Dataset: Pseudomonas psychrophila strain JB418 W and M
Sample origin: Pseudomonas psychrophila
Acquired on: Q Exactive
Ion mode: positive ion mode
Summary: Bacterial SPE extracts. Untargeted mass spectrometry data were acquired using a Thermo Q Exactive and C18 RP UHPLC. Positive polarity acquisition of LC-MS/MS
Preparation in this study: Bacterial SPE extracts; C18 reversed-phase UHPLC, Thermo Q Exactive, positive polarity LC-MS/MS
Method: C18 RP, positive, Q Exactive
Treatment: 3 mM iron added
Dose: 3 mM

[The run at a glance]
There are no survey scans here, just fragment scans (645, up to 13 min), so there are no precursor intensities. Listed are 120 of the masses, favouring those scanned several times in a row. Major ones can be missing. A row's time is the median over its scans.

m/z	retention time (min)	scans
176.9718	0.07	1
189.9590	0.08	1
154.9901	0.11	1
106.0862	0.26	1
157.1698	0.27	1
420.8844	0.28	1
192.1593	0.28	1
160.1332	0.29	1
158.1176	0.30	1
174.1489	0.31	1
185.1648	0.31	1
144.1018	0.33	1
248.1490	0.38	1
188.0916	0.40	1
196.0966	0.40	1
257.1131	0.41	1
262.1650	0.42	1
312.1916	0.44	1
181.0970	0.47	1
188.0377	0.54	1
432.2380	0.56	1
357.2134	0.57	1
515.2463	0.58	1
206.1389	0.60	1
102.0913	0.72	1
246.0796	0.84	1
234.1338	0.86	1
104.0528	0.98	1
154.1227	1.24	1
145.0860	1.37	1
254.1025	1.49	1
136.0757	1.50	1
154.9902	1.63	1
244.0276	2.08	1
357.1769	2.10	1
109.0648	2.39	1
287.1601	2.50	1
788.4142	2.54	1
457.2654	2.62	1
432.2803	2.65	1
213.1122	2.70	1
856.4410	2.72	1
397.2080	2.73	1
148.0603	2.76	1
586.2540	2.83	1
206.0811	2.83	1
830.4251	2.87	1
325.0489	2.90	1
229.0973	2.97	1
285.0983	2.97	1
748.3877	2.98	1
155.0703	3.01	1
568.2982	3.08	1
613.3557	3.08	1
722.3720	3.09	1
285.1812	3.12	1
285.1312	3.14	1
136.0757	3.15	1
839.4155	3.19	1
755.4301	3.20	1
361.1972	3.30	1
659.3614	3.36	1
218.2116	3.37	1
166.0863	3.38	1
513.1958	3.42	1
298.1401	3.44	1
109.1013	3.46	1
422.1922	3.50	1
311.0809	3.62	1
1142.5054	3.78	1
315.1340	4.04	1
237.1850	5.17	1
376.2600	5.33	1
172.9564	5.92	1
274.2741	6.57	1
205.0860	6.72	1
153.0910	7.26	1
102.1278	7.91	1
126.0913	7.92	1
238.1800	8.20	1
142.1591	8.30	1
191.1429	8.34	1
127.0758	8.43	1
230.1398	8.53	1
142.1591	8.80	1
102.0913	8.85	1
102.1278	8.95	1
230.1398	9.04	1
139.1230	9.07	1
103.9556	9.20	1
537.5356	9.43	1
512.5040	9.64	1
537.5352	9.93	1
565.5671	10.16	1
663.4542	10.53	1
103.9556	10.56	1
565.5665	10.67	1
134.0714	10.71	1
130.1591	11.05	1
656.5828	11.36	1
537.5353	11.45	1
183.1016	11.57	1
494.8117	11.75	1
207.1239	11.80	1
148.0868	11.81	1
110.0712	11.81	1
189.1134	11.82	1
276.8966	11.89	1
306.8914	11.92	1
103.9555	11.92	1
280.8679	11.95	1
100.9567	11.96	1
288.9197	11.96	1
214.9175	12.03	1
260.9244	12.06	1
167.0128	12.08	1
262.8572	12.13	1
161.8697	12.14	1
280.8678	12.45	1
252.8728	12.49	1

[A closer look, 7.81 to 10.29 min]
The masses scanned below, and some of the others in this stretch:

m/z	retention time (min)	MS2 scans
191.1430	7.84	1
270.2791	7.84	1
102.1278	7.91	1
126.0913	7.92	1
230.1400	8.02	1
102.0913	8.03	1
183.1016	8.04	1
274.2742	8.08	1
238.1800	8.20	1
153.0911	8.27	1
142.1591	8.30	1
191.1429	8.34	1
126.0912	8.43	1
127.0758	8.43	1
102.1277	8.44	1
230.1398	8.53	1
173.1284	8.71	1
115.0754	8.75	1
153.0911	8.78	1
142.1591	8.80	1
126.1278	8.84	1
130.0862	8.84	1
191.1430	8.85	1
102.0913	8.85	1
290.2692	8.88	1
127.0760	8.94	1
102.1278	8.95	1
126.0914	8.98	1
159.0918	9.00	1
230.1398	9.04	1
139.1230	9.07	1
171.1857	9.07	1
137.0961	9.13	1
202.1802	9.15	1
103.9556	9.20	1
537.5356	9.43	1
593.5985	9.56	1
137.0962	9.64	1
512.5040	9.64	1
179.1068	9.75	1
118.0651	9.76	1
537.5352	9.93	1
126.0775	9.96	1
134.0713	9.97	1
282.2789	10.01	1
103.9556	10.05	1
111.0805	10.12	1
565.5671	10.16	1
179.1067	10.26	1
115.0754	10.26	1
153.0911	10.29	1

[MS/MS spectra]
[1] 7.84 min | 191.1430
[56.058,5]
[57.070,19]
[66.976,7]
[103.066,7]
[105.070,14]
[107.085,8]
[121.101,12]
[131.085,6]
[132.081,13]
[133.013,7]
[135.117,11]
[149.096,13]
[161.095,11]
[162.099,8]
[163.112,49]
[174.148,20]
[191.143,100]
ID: Ion formula C13H19O+; adduct and structure open.
Annotated peaks:
- 57.070 C4H9+ (loss of C9H10O)
- 105.070 C8H9+ (loss of C5H10O)
- 107.085 C8H11+ (loss of C5H8O)
- 121.101 C9H13+ (loss of C4H6O)
- 131.085 C10H11+ (loss of C3H8O)
- 135.117 C10H15+ (loss of C3H4O)
- 149.096 C10H13O+ (loss of C3H6)
- 161.095 C11H13O+ (loss of C2H6)
- 163.112 C11H15O+ (loss of C2H4)
- 191.143 C13H19O+ (precursor)

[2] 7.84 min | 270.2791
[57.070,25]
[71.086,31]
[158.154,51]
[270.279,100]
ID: Likely formula C17H35NO ([M+H]+, ion C17H36NO+).
Annotated peaks:
- 57.070 C4H9+
- 71.086 C5H11+ (loss of C12H25NO)
- 158.154 C9H20NO+ (loss of C8H16)
- 270.279 C17H36NO+ (precursor)
Chance of each structure for C17H35NO [M+H]+:
- N,N-bis(2-ethylhexyl)formamide, CCCCC(CC)CN(C=O)CC(CC)CCCC (0.28)
- N,N-dioctylformamide, CCCCCCCCN(C=O)CCCCCCCC (0.06)
- N-octylnonanamide, CCCCCCCCNC(=O)CCCCCCCC (0.04)
- not listed (0.62)

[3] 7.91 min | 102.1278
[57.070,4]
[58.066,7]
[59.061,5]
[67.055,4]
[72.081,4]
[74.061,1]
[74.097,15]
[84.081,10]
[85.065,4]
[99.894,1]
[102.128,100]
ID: Likely formula C6H15N ([M+H]+, ion C6H16N+).
Annotated peaks:
- 57.070 C4H9+ (loss of C2H7N)
- 58.066 C3H8N+ (loss of C3H8)
- 72.081 C4H10N+ (loss of C2H6)
- 74.097 C4H12N+ (loss of C2H4)
- 102.128 C6H16N+ (precursor)
Chance of each structure for C6H15N [M+H]+:
- Triethylamine, CCN(CC)CC (0.49)
- N,N-dimethylbutylamine, CCCCN(C)C (0.04)
- hexylamine, CCCCCCN (0.03)
- not listed (0.44)

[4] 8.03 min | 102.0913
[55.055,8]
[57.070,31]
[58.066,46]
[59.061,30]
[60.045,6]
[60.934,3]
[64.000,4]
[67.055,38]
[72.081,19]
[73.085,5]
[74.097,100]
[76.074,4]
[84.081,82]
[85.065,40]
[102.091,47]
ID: Ion formula C5H12NO+; adduct and structure open. May be an in-source fragment.
Annotated peaks:
- 55.055 C4H7+ (loss of CH5NO)
- 57.070 C4H9+ (loss of CH3NO)
- 58.066 C3H8N+ (loss of C2H4O)
- 60.045 C2H6NO+ (loss of C3H6)
- 67.055 C5H7+ (loss of H2O + NH3)
- 72.081 C4H10N+ (loss of CH2O)
- 74.097 C4H12N+ (loss of CO)
- 84.081 C5H10N+ (loss of H2O)
- 85.065 C5H9O+ (loss of NH3)
- 102.091 C5H12NO+ (precursor)

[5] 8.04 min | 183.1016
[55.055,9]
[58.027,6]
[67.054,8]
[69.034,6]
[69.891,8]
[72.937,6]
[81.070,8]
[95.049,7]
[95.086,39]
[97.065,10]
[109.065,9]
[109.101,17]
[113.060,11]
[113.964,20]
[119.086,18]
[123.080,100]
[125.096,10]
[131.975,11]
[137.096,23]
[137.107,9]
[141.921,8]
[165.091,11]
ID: Ion formula C10H15O3+; adduct and structure open.
Annotated peaks:
- 55.055 C4H7+ (loss of C6H8O3)
- 67.054 C5H7+ (loss of C5H8O3)
- 69.034 C4H5O+ (loss of C6H10O2)
- 81.070 C6H9+ (loss of C4H6O3)
- 95.049 C6H7O+ (loss of C4H8O2)
- 95.086 C7H11+ (loss of C3H4O3)
- 97.065 C6H9O+ (loss of C4H6O2)
- 109.065 C7H9O+ (loss of C3H6O2)
- 109.101 C8H13+ (loss of C2H2O3)
- 113.060 C6H9O2+ (loss of C4H6O)
- 119.086 C9H11+ (loss of CH2O2 + H2O)
- 123.080 C8H11O+ (loss of C2H4O2)
- 125.096 C8H13O+ (loss of C2H2O2)
- 137.096 C9H13O+ (loss of CH2O2)
- 165.091 C10H13O2+ (loss of H2O)

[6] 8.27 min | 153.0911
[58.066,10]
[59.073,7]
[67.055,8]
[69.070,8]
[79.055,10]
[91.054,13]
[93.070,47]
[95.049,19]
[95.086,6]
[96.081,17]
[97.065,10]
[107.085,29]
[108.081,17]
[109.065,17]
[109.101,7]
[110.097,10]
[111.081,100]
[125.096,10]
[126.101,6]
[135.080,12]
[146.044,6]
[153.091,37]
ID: Ion formula C9H13O2+; adduct and structure open.
Annotated peaks:
- 67.055 C5H7+ (loss of C4H6O2)
- 69.070 C5H9+ (loss of C4H4O2)
- 79.055 C6H7+ (loss of C3H6O2)
- 91.054 C7H7+ (loss of C2H6O2)
- 93.070 C7H9+ (loss of C2H4O2)
- 95.049 C6H7O+ (loss of C3H6O)
- 95.086 C7H11+ (loss of C2H2O2)
- 97.065 C6H9O+ (loss of C3H4O)
- 107.085 C8H11+ (loss of CH2O2)
- 109.065 C7H9O+ (loss of C2H4O)
- 109.101 C8H13+ (loss of CO2)
- 111.081 C7H11O+ (loss of C2H2O)
- 125.096 C8H13O+ (loss of CO)
- 135.080 C9H11O+ (loss of H2O)
- 153.091 C9H13O2+ (precursor)

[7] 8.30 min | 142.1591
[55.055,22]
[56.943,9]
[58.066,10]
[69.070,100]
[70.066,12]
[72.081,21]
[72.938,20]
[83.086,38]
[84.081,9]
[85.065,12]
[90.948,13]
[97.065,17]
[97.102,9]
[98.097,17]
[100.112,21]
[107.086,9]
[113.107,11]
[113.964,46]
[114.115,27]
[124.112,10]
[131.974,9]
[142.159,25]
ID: Ion formula C9H20N+; adduct and structure open.
Annotated peaks:
- 55.055 C4H7+ (loss of C5H13N)
- 58.066 C3H8N+ (loss of C6H12)
- 69.070 C5H9+ (loss of C4H11N)
- 70.066 C4H8N+ (loss of C5H12)
- 72.081 C4H10N+ (loss of C5H10)
- 83.086 C6H11+ (loss of C3H9N)
- 84.081 C5H10N+ (loss of C4H10)
- 97.102 C7H13+ (loss of C2H7N)
- 98.097 C6H12N+ (loss of C3H8)
- 100.112 C6H14N+ (loss of C3H6)
- 142.159 C9H20N+ (precursor)

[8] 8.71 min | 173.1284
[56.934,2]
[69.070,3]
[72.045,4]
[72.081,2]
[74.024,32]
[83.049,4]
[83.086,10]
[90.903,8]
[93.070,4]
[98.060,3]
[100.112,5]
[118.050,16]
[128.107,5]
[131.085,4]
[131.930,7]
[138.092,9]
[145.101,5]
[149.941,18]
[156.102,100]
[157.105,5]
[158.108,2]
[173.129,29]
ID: C8H17N2O2+ fits the precursor's mass; [M+H]+ of C8H16N2O2. Structure not assigned.
Annotated peaks:
- 74.024 C2H4NO2+ (loss of C6H13N)
- 83.049 C5H7O+ (loss of C3H10N2O)
- 83.086 C6H11+ (loss of C2H6N2O2)
- 100.112 C6H14N+ (loss of C2H3NO2)
- 128.107 C7H14NO+ (loss of CH3NO)
- 138.092 C8H12NO+ (loss of H2O + NH3)
- 156.102 C8H14NO2+ (loss of NH3)
- 173.129 C8H17N2O2+ (precursor)

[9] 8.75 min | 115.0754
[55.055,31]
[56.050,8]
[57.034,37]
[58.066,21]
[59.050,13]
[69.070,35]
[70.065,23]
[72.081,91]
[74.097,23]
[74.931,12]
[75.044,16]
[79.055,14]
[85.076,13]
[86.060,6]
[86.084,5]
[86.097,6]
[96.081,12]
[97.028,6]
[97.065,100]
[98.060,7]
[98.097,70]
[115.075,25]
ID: Losses from the precursor: H2O to 97.065, 2 H2O to 79.055, CH2O2 to 69.070, C2H4O2 to 55.055. Fragments with one fitting formula: 97.065 C6H9O+, 86.060 C4H8NO+, 85.076 C4H9N2+, 75.044 C3H7O2+, 70.065 C4H8N+, 69.070 C5H9+, 59.050 C3H7O+, 58.066 C3H8N+, 57.034 C3H5O+, 56.050 C3H6N+. Commonly read as 70.065 (proline immonium), though other structures fit. No confident formula. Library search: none.

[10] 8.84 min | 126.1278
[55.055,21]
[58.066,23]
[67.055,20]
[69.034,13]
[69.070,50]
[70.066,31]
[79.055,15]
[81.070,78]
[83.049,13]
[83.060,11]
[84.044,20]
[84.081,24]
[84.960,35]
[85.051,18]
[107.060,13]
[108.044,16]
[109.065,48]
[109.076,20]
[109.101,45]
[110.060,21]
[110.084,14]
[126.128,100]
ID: Ion formula C8H16N+; adduct and structure open.
Annotated peaks:
- 55.055 C4H7+ (loss of C4H9N)
- 58.066 C3H8N+ (loss of C5H8)
- 67.055 C5H7+ (loss of C3H9N)
- 69.070 C5H9+ (loss of C3H7N)
- 70.066 C4H8N+ (loss of C4H8)
- 81.070 C6H9+ (loss of C2H7N)
- 84.081 C5H10N+ (loss of C3H6)
- 109.101 C8H13+ (loss of NH3)
- 126.128 C8H16N+ (precursor)

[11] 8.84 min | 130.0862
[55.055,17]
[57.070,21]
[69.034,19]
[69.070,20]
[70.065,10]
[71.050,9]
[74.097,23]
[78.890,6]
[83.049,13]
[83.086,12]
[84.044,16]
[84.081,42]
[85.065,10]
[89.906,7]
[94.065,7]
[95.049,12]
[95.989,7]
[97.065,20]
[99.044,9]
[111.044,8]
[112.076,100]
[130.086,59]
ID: Ion formula C6H12NO2+; adduct and structure open.
Annotated peaks:
- 55.055 C4H7+ (loss of C2H5NO2)
- 57.070 C4H9+ (loss of C2H3NO2)
- 69.034 C4H5O+ (loss of C2H7NO)
- 69.070 C5H9+ (loss of CH3NO2)
- 70.065 C4H8N+ (loss of C2H4O2)
- 71.050 C4H7O+ (loss of C2H5NO)
- 74.097 C4H12N+ (loss of C2O2)
- 83.049 C5H7O+ (loss of CH5NO)
- 84.044 C4H6NO+ (loss of C2H6O)
- 84.081 C5H10N+ (loss of CH2O2)
- 85.065 C5H9O+ (loss of CH3NO)
- 94.065 C6H8N+ (loss of 2 H2O)
- 95.049 C6H7O+ (loss of H2O + NH3)
- 99.044 C5H7O2+ (loss of CH5N)
- 112.076 C6H10NO+ (loss of H2O)
- 130.086 C6H12NO2+ (precursor)

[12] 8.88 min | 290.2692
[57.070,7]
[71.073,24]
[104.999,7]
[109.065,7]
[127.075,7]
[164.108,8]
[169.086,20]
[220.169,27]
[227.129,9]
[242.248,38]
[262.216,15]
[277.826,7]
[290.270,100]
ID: Ion formula probably C16H36NO3+. This spectrum alone may not be enough to confirm it.

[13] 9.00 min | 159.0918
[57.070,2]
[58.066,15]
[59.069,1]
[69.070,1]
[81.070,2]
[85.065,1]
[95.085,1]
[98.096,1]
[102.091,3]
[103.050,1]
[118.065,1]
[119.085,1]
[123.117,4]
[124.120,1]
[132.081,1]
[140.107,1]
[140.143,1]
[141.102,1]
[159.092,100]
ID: Ion formula probably C10H11N2+.

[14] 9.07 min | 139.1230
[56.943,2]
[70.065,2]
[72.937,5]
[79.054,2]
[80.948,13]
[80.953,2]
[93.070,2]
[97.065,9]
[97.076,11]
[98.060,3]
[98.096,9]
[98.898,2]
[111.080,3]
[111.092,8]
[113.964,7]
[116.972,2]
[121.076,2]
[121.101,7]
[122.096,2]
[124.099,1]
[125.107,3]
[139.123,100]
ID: Ion formula C8H15N2+; adduct and structure open.

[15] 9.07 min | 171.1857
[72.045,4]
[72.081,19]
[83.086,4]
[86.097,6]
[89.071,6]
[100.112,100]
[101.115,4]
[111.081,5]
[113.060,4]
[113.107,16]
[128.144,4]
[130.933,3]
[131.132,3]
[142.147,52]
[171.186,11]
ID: Likely formula C10H22N2 ([M+H]+, ion C10H23N2+).
Annotated peaks:
- 72.081 C4H10N+ (loss of C6H13N)
- 86.097 C5H12N+ (loss of C5H11N)
- 100.112 C6H14N+ (loss of C4H9N)
- 113.107 C6H13N2+ (loss of C4H10)
- 171.186 C10H23N2+ (precursor)

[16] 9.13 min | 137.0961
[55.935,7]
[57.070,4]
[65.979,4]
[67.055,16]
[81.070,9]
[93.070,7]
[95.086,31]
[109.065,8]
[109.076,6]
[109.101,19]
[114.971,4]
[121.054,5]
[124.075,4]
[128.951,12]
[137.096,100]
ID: Ion formula C9H13O+; adduct and structure open.
Annotated peaks:
- 57.070 C4H9+ (loss of C5H4O)
- 67.055 C5H7+ (loss of C4H6O)
- 81.070 C6H9+ (loss of C3H4O)
- 93.070 C7H9+ (loss of C2H4O)
- 95.086 C7H11+ (loss of C2H2O)
- 109.065 C7H9O+ (loss of C2H4)
- 109.101 C8H13+ (loss of CO)
- 137.096 C9H13O+ (precursor)

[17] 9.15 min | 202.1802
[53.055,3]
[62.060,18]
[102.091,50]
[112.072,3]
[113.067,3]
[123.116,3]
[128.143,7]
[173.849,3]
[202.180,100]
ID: [M+H]+ of C11H23NO2; a weak lead is 4-Hydroxy-1-(2-hydroxyethyl)-2,2,6,6-tetramethylpiperidine, CC1(C)CC(O)CC(C)(C)N1CCO or something close to it. Likely class: Piperidines.
Annotated peaks:
- 62.060 C2H8NO+ (loss of C9H16O)
- 102.091 C5H12NO+ (loss of C6H12O)
- 123.116 C9H15+
- 128.143 C8H18N+ (loss of C3H6O2)
- 202.180 C11H24NO2+ (precursor)
Chance of each structure for C11H23NO2 [M+H]+:
- 4-Hydroxy-1-(2-hydroxyethyl)-2,2,6,6-tetramethylpiperidine, CC1(C)CC(O)CC(C)(C)N1CCO (0.50)
- 1-(2-hydroxyethyl)-2,2,5,6-tetramethylpiperidin-4-ol, CC1C(O)CC(C)(C)N(CCO)C1C (0.04)
- 1-(2-hydroxyethyl)-2,2,5,5-tetramethylpiperidin-4-ol, CC1(C)CN(CCO)C(C)(C)CC1O (0.04)
- not listed (0.42)

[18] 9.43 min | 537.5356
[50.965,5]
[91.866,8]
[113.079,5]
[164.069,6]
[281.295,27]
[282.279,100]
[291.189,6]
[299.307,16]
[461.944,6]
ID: [M+H]+ of C34H68N2O2; a weak lead is N-[2-(hexadecanoylamino)ethyl]hexadecanamide, CCCCCCCCCCCCCCCC(=O)NCCNC(=O)CCCCCCCCCCCCCCC or something close to it. Likely class: Fatty Acyls.
Annotated peaks:
- 281.295 C18H37N2+
- 282.279 C18H36NO+

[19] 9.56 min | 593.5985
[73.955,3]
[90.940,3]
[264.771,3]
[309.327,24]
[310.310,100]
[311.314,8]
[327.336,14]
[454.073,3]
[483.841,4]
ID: Likely CCCCCCCCCCCCCCCCCC(=O)NCCNC(=O)CCCCCCCCCCCCCCCCC or a close isomer (C38H76N2O2, [M+H]+). Likely class: Fatty Acyls.
Annotated peaks:
- 309.327 C20H41N2+
- 310.310 C20H40NO+
- 327.336 C20H43N2O+

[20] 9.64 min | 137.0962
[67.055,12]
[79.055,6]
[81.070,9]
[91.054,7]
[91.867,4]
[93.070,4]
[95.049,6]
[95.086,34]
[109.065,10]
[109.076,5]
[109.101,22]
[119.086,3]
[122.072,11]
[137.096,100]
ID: Ion formula C9H13O+; adduct and structure open.
Annotated peaks:
- 67.055 C5H7+ (loss of C4H6O)
- 79.055 C6H7+ (loss of C3H6O)
- 81.070 C6H9+ (loss of C3H4O)
- 91.054 C7H7+ (loss of C2H6O)
- 93.070 C7H9+ (loss of C2H4O)
- 95.049 C6H7O+ (loss of C3H6)
- 95.086 C7H11+ (loss of C2H2O)
- 109.065 C7H9O+ (loss of C2H4)
- 109.101 C8H13+ (loss of CO)
- 119.086 C9H11+ (loss of H2O)
- 122.072 C8H10O+•
- 137.096 C9H13O+ (precursor)

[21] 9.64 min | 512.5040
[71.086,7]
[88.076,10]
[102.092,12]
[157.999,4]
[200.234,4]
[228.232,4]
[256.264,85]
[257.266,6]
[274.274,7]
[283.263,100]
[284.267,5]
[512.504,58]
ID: Ion formula C32H66NO3+; adduct and structure open.
Annotated peaks:
- 71.086 C5H11+
- 88.076 C4H10NO+
- 102.092 C5H12NO+
- 228.232 C14H30NO+
- 256.264 C16H34NO+
- 274.274 C16H36NO2+
- 283.263 C18H35O2+
- 512.504 C32H66NO3+ (precursor)

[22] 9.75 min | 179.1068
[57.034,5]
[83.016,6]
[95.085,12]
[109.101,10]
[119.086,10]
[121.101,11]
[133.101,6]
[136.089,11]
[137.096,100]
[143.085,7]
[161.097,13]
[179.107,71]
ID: Ion formula C11H15O2+; adduct and structure open.
Annotated peaks:
- 57.034 C3H5O+ (loss of C8H10O)
- 95.085 C7H11+ (loss of C4H4O2)
- 109.101 C8H13+ (loss of C3H2O2)
- 119.086 C9H11+ (loss of C2H4O2)
- 121.101 C9H13+ (loss of C2H2O2)
- 133.101 C10H13+ (loss of CH2O2)
- 136.089 C9H12O+•
- 137.096 C9H13O+ (loss of C2H2O)
- 143.085 C11H11+ (loss of 2 H2O)
- 161.097 C11H13O+ (loss of H2O)
- 179.107 C11H15O2+ (precursor)

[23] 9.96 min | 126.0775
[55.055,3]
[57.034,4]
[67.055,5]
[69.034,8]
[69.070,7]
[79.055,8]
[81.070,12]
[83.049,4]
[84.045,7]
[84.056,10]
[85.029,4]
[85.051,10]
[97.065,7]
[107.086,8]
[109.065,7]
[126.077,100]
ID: Ion formula C4H8N5+; adduct and structure open.

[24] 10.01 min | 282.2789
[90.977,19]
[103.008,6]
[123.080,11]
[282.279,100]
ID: Ion formula probably C18H36NO+.

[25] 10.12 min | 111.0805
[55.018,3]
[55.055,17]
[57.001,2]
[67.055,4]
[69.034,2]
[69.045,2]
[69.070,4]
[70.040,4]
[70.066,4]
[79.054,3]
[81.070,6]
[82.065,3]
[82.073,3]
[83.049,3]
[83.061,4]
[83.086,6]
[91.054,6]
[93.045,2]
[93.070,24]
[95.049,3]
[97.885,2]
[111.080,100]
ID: Precursor ion composition C7H11O+; no structure assigned.
Annotated peaks:
- 55.018 C3H3O+ (loss of C4H8)
- 55.055 C4H7+ (loss of C3H4O)
- 67.055 C5H7+ (loss of C2H4O)
- 69.034 C4H5O+ (loss of C3H6)
- 69.070 C5H9+ (loss of C2H2O)
- 79.054 C6H7+ (loss of CH4O)
- 81.070 C6H9+ (loss of CH2O)
- 83.049 C5H7O+ (loss of C2H4)
- 83.086 C6H11+ (loss of CO)
- 93.070 C7H9+ (loss of H2O)
- 95.049 C6H7O+ (loss of CH4)
- 111.080 C7H11O+ (precursor)

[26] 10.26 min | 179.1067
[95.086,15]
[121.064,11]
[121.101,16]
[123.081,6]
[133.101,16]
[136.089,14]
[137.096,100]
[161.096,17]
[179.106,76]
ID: Likely formula C11H14O2 ([M+H]+, ion C11H15O2+).
Annotated peaks:
- 95.086 C7H11+ (loss of C4H4O2)
- 121.064 C8H9O+ (loss of C3H6O)
- 121.101 C9H13+ (loss of C2H2O2)
- 123.081 C8H11O+ (loss of C3H4O)
- 133.101 C10H13+ (loss of CH2O2)
- 136.089 C9H12O+•
- 137.096 C9H13O+ (loss of C2H2O)
- 161.096 C11H13O+ (loss of H2O)
- 179.106 C11H15O2+ (precursor)

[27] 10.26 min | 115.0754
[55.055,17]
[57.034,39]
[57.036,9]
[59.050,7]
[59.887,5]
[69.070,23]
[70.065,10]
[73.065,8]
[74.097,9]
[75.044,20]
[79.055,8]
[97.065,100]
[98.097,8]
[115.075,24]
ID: Likely formula C6H10O2 ([M+H]+, ion C6H11O2+).
Annotated peaks:
- 55.055 C4H7+ (loss of C2H4O2)
- 57.034 C3H5O+ (loss of C3H6O)
- 59.050 C3H7O+ (loss of C3H4O)
- 69.070 C5H9+ (loss of CH2O2)
- 73.065 C4H9O+ (loss of C2H2O)
- 75.044 C3H7O2+ (loss of C3H4)
- 79.055 C6H7+ (loss of 2 H2O)
- 97.065 C6H9O+ (loss of H2O)
- 115.075 C6H11O2+ (precursor)
Chance of each structure for C6H10O2 [M+H]+:
- Hexane-2,5-dione, CC(=O)CCC(C)=O (0.19)
- 4-hydroxyhex-4-en-2-one, CC=C(O)CC(C)=O (0.08)
- 1-prop-1-en-2-yloxypropan-2-one, C=C(C)OCC(C)=O (0.04)
- not listed (0.69)

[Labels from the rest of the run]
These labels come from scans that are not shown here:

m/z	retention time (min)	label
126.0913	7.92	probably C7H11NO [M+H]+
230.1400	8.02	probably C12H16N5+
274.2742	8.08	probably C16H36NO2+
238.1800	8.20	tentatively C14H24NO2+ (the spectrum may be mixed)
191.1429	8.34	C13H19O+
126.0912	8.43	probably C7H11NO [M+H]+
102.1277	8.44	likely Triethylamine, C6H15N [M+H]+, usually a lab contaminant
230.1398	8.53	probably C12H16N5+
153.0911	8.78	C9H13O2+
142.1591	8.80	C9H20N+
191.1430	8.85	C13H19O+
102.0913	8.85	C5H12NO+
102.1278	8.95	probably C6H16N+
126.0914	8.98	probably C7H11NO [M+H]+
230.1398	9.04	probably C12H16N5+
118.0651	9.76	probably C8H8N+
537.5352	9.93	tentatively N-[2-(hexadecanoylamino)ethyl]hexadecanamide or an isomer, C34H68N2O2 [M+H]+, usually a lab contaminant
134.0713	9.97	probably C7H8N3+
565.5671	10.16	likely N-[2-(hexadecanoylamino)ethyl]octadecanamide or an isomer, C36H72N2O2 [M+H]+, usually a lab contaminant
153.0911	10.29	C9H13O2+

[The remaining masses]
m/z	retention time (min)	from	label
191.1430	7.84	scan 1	C13H19O+
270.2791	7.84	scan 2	probably C17H35NO [M+H]+
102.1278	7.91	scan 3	probably C6H15N [M+H]+
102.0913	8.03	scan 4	C5H12NO+
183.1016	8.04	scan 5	C10H15O3+
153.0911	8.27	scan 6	C9H13O2+
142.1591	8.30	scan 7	C9H20N+
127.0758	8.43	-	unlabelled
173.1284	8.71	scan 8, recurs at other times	probably C8H16N2O2 [M+H]+ (perhaps background, or a peak's tail)
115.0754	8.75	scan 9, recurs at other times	unlabelled (perhaps background, or a peak's tail)
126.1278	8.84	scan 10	C8H16N+
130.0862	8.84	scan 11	C6H12NO2+
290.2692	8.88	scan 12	tentatively C16H36NO3+
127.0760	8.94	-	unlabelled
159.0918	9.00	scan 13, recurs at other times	tentatively C10H11N2+ (perhaps background, or a peak's tail)
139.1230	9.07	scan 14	probably C8H15N2+
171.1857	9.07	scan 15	probably C10H22N2 [M+H]+
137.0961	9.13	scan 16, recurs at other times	C9H13O+ (perhaps background, or a peak's tail)
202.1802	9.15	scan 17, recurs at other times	tentatively 4-Hydroxy-1-(2-hydroxyethyl)-2,2,6,6-tetramethylpiperidine or an isomer, C11H23NO2 [M+H]+, usually a lab contaminant (perhaps background, or a peak's tail)
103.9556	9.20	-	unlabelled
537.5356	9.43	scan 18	tentatively N-[2-(hexadecanoylamino)ethyl]hexadecanamide or an isomer, C34H68N2O2 [M+H]+, usually a lab contaminant
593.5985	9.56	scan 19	likely CCCCCCCCCCCCCCCCCC(=O)NCCNC(=O)CCCCCCCCCCCCCCCCC or an isomer, C38H76N2O2 [M+H]+, usually a lab contaminant
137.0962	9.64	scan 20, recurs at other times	C9H13O+ (perhaps background, or a peak's tail)
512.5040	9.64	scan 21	C32H66NO3+
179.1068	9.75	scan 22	C11H15O2+
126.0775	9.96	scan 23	probably C4H8N5+
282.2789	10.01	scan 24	tentatively C18H36NO+
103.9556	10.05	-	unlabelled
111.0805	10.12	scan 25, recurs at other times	C7H11O+ (perhaps background, or a peak's tail)
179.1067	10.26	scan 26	probably C11H14O2 [M+H]+
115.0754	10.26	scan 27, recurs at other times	probably C6H10O2 [M+H]+ (perhaps background, or a peak's tail)